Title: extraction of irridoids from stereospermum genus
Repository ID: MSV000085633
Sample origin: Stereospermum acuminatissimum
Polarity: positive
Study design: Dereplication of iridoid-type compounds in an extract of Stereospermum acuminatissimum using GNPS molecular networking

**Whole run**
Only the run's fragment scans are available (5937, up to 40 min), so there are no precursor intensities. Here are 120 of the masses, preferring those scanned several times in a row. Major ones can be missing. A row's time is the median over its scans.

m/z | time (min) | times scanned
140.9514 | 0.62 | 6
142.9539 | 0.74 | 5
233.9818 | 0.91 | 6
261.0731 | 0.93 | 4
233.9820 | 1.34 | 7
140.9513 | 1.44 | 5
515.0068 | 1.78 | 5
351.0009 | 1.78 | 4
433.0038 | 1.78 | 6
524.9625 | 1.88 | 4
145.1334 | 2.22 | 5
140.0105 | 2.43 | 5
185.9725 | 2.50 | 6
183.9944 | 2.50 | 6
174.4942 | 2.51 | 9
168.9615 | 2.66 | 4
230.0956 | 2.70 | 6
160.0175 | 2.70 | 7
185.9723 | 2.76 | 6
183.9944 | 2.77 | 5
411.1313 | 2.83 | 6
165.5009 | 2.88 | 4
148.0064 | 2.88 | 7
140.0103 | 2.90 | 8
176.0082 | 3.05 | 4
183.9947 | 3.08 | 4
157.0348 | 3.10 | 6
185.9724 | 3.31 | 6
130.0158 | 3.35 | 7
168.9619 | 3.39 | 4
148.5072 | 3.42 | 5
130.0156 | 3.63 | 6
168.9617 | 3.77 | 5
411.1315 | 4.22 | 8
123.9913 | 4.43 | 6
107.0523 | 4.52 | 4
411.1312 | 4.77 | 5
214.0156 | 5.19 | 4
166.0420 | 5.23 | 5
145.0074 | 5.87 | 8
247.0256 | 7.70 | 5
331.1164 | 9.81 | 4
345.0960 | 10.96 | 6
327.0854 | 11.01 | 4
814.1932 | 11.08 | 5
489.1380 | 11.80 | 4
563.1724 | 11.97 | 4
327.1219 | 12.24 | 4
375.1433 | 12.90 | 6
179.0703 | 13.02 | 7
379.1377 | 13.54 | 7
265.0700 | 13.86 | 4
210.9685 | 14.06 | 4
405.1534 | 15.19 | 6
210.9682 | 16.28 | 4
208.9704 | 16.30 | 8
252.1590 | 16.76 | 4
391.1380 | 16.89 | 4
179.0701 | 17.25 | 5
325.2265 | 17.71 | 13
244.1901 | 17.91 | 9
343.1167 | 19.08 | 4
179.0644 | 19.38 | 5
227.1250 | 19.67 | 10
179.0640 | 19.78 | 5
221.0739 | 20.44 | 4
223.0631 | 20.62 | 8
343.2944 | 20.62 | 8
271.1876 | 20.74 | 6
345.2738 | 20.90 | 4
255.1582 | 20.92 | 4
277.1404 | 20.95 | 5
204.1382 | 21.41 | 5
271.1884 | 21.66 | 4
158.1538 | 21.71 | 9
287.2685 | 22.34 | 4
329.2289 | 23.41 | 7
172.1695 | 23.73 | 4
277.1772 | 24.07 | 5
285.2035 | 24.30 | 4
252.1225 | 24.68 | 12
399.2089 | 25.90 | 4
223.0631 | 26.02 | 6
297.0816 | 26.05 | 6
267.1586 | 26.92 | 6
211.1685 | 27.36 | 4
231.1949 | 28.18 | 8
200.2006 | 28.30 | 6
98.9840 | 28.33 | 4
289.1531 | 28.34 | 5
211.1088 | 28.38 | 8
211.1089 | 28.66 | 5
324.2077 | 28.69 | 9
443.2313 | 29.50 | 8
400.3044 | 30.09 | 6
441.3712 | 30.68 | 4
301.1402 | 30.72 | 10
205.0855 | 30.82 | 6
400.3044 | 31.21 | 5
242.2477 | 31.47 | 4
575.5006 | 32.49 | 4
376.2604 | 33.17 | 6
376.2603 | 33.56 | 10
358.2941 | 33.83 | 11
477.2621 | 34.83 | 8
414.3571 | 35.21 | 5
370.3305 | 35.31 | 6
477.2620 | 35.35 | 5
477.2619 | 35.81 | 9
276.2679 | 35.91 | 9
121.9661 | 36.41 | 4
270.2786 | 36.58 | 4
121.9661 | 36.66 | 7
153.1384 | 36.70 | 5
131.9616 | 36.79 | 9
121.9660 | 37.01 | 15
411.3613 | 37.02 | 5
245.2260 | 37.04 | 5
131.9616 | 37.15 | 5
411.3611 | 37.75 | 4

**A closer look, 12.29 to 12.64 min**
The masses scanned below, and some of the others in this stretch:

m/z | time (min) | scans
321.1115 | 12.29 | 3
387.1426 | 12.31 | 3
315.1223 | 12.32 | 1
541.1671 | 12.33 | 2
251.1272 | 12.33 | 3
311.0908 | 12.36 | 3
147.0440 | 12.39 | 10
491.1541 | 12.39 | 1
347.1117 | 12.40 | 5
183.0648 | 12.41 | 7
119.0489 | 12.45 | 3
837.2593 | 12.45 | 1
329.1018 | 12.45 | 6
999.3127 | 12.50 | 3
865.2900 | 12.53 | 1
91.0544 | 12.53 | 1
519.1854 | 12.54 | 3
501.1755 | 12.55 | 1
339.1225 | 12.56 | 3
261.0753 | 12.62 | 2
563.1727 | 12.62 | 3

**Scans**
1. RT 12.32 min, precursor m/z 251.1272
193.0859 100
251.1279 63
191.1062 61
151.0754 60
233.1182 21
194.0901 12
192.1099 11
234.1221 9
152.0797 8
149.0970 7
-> Composition C14H19O4+; not identified further.
Peak assignments: 149.0970 C10H13O+; 151.0754 C9H11O2+; 191.1062 C12H15O2+ (C2H4O2 lost); 193.0859 C11H13O3+ (C3H6O lost); 233.1182 C14H17O3+ (H2O lost); 251.1279 C14H19O4+ precursor

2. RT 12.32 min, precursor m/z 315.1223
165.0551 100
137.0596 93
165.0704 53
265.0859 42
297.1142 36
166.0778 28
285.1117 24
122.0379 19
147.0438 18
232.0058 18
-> Best ion formula, uncertain: C18H19O5+.
Peak assignments: 137.0596 C8H9O2+; 147.0438 C9H7O2+; 165.0551 C9H9O3+; 165.0704 C13H9+; 166.0778 C13H10+•; 265.0859 C17H13O3+; 285.1117 C17H17O4+ (CH2O lost)

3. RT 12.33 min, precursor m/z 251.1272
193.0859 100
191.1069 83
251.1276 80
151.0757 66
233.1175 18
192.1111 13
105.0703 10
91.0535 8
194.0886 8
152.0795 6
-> Ion C14H19O4+, likely [M+H]+ of C14H18O4; structure open.
Peak assignments: 91.0535 C7H7+; 105.0703 C8H9+; 151.0757 C9H11O2+; 191.1069 C12H15O2+ (C2H4O2 lost); 193.0859 C11H13O3+ (C3H6O lost); 233.1175 C14H17O3+ (H2O lost); 251.1276 C14H19O4+ precursor
Candidates for C14H18O4 [M+H]+, with the chance of each: Cc1c(O)cc2c(c1C)OC(C)(CC(=O)O)CC2 (0.20); COC(=O)C1(C)CCc2cc(O)c(C)c(C)c2O1 (0.08); something else (0.72)

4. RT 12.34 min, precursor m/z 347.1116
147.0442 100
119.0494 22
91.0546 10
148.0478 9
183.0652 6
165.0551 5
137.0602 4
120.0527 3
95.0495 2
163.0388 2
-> Best ion formula, uncertain: C18H19O7+. Likely class: Cinnamic acids and derivatives.
Peak assignments: 91.0546 C7H7+; 119.0494 C8H7O+; 147.0442 C9H7O2+; 165.0551 C9H9O3+; 183.0652 C9H11O4+

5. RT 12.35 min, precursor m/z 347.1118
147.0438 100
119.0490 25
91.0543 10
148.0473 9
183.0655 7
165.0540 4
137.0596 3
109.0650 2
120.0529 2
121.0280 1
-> Best ion formula, uncertain: C18H19O7+. Likely class: Cinnamic acids and derivatives.
Peak assignments: 91.0543 C7H7+; 119.0490 C8H7O+; 147.0438 C9H7O2+; 165.0540 C9H9O3+; 183.0655 C9H11O4+

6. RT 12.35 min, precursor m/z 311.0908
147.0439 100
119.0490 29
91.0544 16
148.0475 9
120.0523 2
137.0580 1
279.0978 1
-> Best ion formula, uncertain: C18H15O5+. This ion alone may not settle the call.
Peak assignments: 91.0544 C7H7+; 119.0490 C8H7O+; 147.0439 C9H7O2+

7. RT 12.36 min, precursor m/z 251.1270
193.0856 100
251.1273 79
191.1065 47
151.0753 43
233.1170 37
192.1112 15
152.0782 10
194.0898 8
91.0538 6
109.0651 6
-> Ion C14H19O4+, likely [M+H]+ of C14H18O4; structure open.
Peak assignments: 91.0538 C7H7+; 109.0651 C7H9O+; 151.0753 C9H11O2+; 191.1065 C12H15O2+ (C2H4O2 lost); 193.0856 C11H13O3+ (C3H6O lost); 233.1170 C14H17O3+ (H2O lost); 251.1273 C14H19O4+ precursor

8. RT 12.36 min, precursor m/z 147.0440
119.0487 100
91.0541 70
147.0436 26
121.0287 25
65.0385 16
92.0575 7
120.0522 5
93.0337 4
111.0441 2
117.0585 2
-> Composition C9H7O2+; not identified further.
Peak assignments: 65.0385 C5H5+ (C4H2O2 lost); 91.0541 C7H7+ (C2O2 lost); 119.0487 C8H7O+ (CO lost); 121.0287 C7H5O2+ (C2H2 lost); 147.0436 C9H7O2+ precursor

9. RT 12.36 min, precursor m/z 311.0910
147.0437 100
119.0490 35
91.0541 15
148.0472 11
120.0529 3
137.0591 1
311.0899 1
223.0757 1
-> Best ion formula, uncertain: C18H15O5+. This ion alone may not settle the call.
Peak assignments: 91.0541 C7H7+; 119.0490 C8H7O+; 147.0437 C9H7O2+; 311.0899 C18H15O5+ precursor

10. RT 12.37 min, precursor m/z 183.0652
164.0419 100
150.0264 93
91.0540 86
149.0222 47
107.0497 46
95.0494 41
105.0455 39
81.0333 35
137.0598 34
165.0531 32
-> Best ion formula, uncertain: C9H11O4+.
Peak assignments: 81.0333 C5H5O+; 91.0540 C7H7+ (C2H4O4 lost); 95.0494 C6H7O+ (C3H4O3 lost); 107.0497 C7H7O+ (C2H4O3 lost); 137.0598 C8H9O2+ (CH2O2 lost)

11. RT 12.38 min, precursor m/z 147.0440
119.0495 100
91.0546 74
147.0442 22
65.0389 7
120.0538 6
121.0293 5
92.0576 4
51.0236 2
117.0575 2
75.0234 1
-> Composition C9H7O2+; not identified further.
Peak assignments: 65.0389 C5H5+ (C4H2O2 lost); 91.0546 C7H7+ (C2O2 lost); 119.0495 C8H7O+ (CO lost); 121.0293 C7H5O2+ (C2H2 lost); 147.0442 C9H7O2+ precursor

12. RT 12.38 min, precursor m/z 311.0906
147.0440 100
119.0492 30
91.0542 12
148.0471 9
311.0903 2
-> Best ion formula, uncertain: C18H15O5+. This ion alone may not settle the call.
Peak assignments: 91.0542 C7H7+; 119.0492 C8H7O+; 147.0440 C9H7O2+; 311.0903 C18H15O5+ precursor

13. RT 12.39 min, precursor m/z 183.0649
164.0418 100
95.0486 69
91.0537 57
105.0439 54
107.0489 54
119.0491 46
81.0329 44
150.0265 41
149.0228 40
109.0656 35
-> Ion C9H11O4+, likely [M+H]+ of C9H10O4; structure open.
Peak assignments: 81.0329 C5H5O+; 91.0537 C7H7+ (C2H4O4 lost); 95.0486 C6H7O+ (C3H4O3 lost); 107.0489 C7H7O+ (C2H4O3 lost); 109.0656 C7H9O+ (C2H2O3 lost); 119.0491 C8H7O+ (CH2O2 + H2O lost); 149.0228 C8H5O3+

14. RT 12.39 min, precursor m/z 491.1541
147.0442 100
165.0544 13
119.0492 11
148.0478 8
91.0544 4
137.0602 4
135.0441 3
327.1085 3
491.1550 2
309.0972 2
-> Composition C24H27O11+; not identified further.
Peak assignments: 119.0492 C8H7O+; 147.0442 C9H7O2+; 165.0544 C9H9O3+; 491.1550 C24H27O11+ precursor

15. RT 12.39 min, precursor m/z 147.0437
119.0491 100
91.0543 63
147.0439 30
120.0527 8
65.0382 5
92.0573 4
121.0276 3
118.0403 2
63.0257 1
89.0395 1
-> Composition C9H7O2+; not identified further.
Peak assignments: 65.0382 C5H5+ (C4H2O2 lost); 91.0543 C7H7+ (C2O2 lost); 119.0491 C8H7O+ (CO lost); 147.0439 C9H7O2+ precursor

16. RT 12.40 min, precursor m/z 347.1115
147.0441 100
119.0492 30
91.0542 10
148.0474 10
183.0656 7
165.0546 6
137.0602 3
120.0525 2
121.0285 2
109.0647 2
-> Best ion formula, uncertain: C18H19O7+. Likely class: Cinnamic acids and derivatives.
Peak assignments: 91.0542 C7H7+; 119.0492 C8H7O+; 147.0441 C9H7O2+; 165.0546 C9H9O3+; 183.0656 C9H11O4+

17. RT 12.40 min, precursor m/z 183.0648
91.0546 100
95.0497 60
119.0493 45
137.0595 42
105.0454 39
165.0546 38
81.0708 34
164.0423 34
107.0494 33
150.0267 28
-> Composition C9H11O4+; not identified further.
Peak assignments: 81.0708 C6H9+; 91.0546 C7H7+ (C2H4O4 lost); 95.0497 C6H7O+ (C3H4O3 lost); 107.0494 C7H7O+ (C2H4O3 lost); 119.0493 C8H7O+ (CH2O2 + H2O lost); 137.0595 C8H9O2+ (CH2O2 lost); 165.0546 C9H9O3+ (H2O lost)

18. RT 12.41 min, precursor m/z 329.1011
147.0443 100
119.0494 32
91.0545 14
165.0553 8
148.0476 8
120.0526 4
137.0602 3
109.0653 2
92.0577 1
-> Best ion formula, uncertain: C18H17O6+.
Peak assignments: 91.0545 C7H7+; 119.0494 C8H7O+; 147.0443 C9H7O2+; 165.0553 C9H9O3+

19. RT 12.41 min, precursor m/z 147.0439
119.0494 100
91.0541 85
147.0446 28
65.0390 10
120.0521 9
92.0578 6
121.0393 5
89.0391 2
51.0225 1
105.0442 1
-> Composition C9H7O2+; not identified further.
Peak assignments: 65.0390 C5H5+ (C4H2O2 lost); 91.0541 C7H7+ (C2O2 lost); 119.0494 C8H7O+ (CO lost); 147.0446 C9H7O2+ precursor

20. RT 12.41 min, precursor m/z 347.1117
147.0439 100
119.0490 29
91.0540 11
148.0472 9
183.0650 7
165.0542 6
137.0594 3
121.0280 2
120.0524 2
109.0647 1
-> Best ion formula, uncertain: C18H19O7+. Likely class: Cinnamic acids and derivatives.
Peak assignments: 91.0540 C7H7+; 119.0490 C8H7O+; 147.0439 C9H7O2+; 165.0542 C9H9O3+; 183.0650 C9H11O4+

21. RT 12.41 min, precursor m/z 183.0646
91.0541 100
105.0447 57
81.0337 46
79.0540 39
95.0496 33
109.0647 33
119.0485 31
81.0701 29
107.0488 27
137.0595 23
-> Composition C9H11O4+; not identified further.
Peak assignments: 79.0540 C6H7+; 81.0337 C5H5O+; 81.0701 C6H9+; 91.0541 C7H7+ (C2H4O4 lost); 95.0496 C6H7O+ (C3H4O3 lost); 107.0488 C7H7O+ (C2H4O3 lost); 109.0647 C7H9O+ (C2H2O3 lost); 119.0485 C8H7O+ (CH2O2 + H2O lost); 137.0595 C8H9O2+ (CH2O2 lost)

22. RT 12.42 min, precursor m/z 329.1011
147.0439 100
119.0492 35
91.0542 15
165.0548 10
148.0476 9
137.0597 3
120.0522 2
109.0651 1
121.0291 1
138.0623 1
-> Best ion formula, uncertain: C18H17O6+.
Peak assignments: 91.0542 C7H7+; 119.0492 C8H7O+; 147.0439 C9H7O2+; 165.0548 C9H9O3+

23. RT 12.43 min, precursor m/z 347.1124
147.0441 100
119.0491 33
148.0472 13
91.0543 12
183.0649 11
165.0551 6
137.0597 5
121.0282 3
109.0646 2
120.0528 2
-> Best ion formula, uncertain: C18H19O7+. Likely class: Cinnamic acids and derivatives.
Peak assignments: 91.0543 C7H7+; 119.0491 C8H7O+; 137.0597 C8H9O2+; 147.0441 C9H7O2+; 165.0551 C9H9O3+; 183.0649 C9H11O4+

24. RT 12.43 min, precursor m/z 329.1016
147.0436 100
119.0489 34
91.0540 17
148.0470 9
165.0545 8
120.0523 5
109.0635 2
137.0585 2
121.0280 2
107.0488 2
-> Best ion formula, uncertain: C18H17O6+.
Peak assignments: 91.0540 C7H7+; 119.0489 C8H7O+; 147.0436 C9H7O2+; 165.0545 C9H9O3+

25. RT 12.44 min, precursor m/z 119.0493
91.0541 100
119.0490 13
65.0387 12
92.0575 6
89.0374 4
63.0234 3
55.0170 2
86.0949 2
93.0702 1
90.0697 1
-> Composition C8H7O+; not identified further.
Peak assignments: 65.0387 C5H5+ (C3H2O lost); 91.0541 C7H7+ (CO lost); 119.0490 C8H7O+ precursor

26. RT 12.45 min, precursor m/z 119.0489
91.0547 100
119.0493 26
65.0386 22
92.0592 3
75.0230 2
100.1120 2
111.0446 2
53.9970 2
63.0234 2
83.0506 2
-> Composition C8H7O+; not identified further.
Peak assignments: 65.0386 C5H5+ (C3H2O lost); 91.0547 C7H7+ (CO lost); 119.0493 C8H7O+ precursor

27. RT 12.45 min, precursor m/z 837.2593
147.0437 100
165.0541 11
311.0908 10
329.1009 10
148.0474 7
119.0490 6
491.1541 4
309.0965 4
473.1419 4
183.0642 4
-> Formula C42H44O18 ([M+H]+), rings plus double bonds: 21. No structure assigned.
Peak assignments: 119.0490 C8H7O+; 147.0437 C9H7O2+; 165.0541 C9H9O3+; 309.0965 C15H17O7+; 311.0908 C18H15O5+; 329.1009 C18H17O6+; 491.1541 C24H27O11+

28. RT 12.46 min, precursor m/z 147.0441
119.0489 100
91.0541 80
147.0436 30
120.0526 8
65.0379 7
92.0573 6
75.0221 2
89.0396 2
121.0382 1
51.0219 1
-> Composition C9H7O2+; not identified further.
Peak assignments: 65.0379 C5H5+ (C4H2O2 lost); 91.0541 C7H7+ (C2O2 lost); 119.0489 C8H7O+ (CO lost); 147.0436 C9H7O2+ precursor

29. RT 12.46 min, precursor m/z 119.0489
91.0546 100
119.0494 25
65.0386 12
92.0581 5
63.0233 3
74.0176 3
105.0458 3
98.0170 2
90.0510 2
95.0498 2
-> Best ion formula, uncertain: C8H7O+.
Peak assignments: 65.0386 C5H5+ (C3H2O lost); 91.0546 C7H7+ (CO lost); 119.0494 C8H7O+ precursor
Candidates, with the chance of each: Benzofuran, c1ccc2occc2c1 as [M+H]+ (0.14); Phenylacetic acid, O=C(O)Cc1ccccc1 as [M+H-H2O]+ (0.05); Isobenzofuran, c1ccc2cocc2c1 as [M+H]+ (0.03); something else (0.78)

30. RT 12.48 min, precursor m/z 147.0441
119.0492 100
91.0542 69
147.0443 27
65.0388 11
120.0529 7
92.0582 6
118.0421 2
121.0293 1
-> Composition C9H7O2+; not identified further.
Peak assignments: 65.0388 C5H5+ (C4H2O2 lost); 91.0542 C7H7+ (C2O2 lost); 119.0492 C8H7O+ (CO lost); 147.0443 C9H7O2+ precursor

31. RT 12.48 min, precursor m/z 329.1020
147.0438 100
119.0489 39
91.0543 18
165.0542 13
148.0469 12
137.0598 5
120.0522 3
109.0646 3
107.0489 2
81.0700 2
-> Best ion formula, uncertain: C18H17O6+.
Peak assignments: 91.0543 C7H7+; 119.0489 C8H7O+; 137.0598 C8H9O2+; 147.0438 C9H7O2+; 165.0542 C9H9O3+

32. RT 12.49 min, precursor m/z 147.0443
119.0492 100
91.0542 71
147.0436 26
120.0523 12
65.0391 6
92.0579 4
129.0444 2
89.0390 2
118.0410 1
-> Composition C9H7O2+; not identified further.
Peak assignments: 65.0391 C5H5+ (C4H2O2 lost); 91.0542 C7H7+ (C2O2 lost); 119.0492 C8H7O+ (CO lost); 147.0436 C9H7O2+ precursor

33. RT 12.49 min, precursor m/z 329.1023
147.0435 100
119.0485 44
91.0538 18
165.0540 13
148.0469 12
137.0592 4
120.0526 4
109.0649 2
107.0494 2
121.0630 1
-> Best ion formula, uncertain: C18H17O6+.
Peak assignments: 91.0538 C7H7+; 119.0485 C8H7O+; 147.0435 C9H7O2+; 165.0540 C9H9O3+

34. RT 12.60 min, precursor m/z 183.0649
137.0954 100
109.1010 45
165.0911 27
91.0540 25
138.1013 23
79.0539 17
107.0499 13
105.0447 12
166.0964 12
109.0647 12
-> Ion C9H11O4+, likely [M+H]+ of C9H10O4; structure open. Much of the strong signal is not assigned to this ion.

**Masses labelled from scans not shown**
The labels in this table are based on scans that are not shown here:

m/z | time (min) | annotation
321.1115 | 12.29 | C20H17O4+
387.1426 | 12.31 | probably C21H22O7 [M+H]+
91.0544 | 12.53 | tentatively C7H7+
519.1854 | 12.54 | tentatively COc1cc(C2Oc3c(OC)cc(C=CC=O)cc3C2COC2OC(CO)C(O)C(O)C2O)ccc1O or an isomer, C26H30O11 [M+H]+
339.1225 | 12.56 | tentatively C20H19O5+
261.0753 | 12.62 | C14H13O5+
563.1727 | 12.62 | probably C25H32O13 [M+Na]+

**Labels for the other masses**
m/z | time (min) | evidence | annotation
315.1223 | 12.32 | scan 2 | tentatively C18H19O5+
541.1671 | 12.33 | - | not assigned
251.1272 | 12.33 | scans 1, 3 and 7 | probably C14H18O4 [M+H]+
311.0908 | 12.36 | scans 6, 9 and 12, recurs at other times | tentatively C18H15O5+ (perhaps background, or a peak's tail)
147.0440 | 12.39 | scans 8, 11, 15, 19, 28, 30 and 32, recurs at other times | C9H7O2+ (perhaps background, or a peak's tail)
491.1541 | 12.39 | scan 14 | C24H27O11+
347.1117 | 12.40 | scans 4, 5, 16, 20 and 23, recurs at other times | tentatively C18H19O7+ (perhaps background, or a peak's tail)
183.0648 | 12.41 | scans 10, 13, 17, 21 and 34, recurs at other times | probably C9H10O4 [M+H]+ (perhaps background, or a peak's tail)
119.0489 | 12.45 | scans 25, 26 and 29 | C8H7O+
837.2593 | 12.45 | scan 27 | probably C42H44O18 [M+H]+
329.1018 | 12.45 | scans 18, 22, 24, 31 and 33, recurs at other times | tentatively C18H17O6+ (perhaps background, or a peak's tail)
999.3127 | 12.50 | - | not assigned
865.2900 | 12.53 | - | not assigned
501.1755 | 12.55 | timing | probably [M+H-H2O]+ of the molecule that gives 519.1854 (C26H30O11)

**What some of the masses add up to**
- At 12.54 min, 2 masses probably come from one molecule, tentatively COc1cc(C2Oc3c(OC)cc(C=CC=O)cc3C2COC2OC(CO)C(O)C(O)C2O)ccc1O or an isomer (C26H30O11): 519.1854 [M+H]+ and 501.1755 [M+H-H2O]+.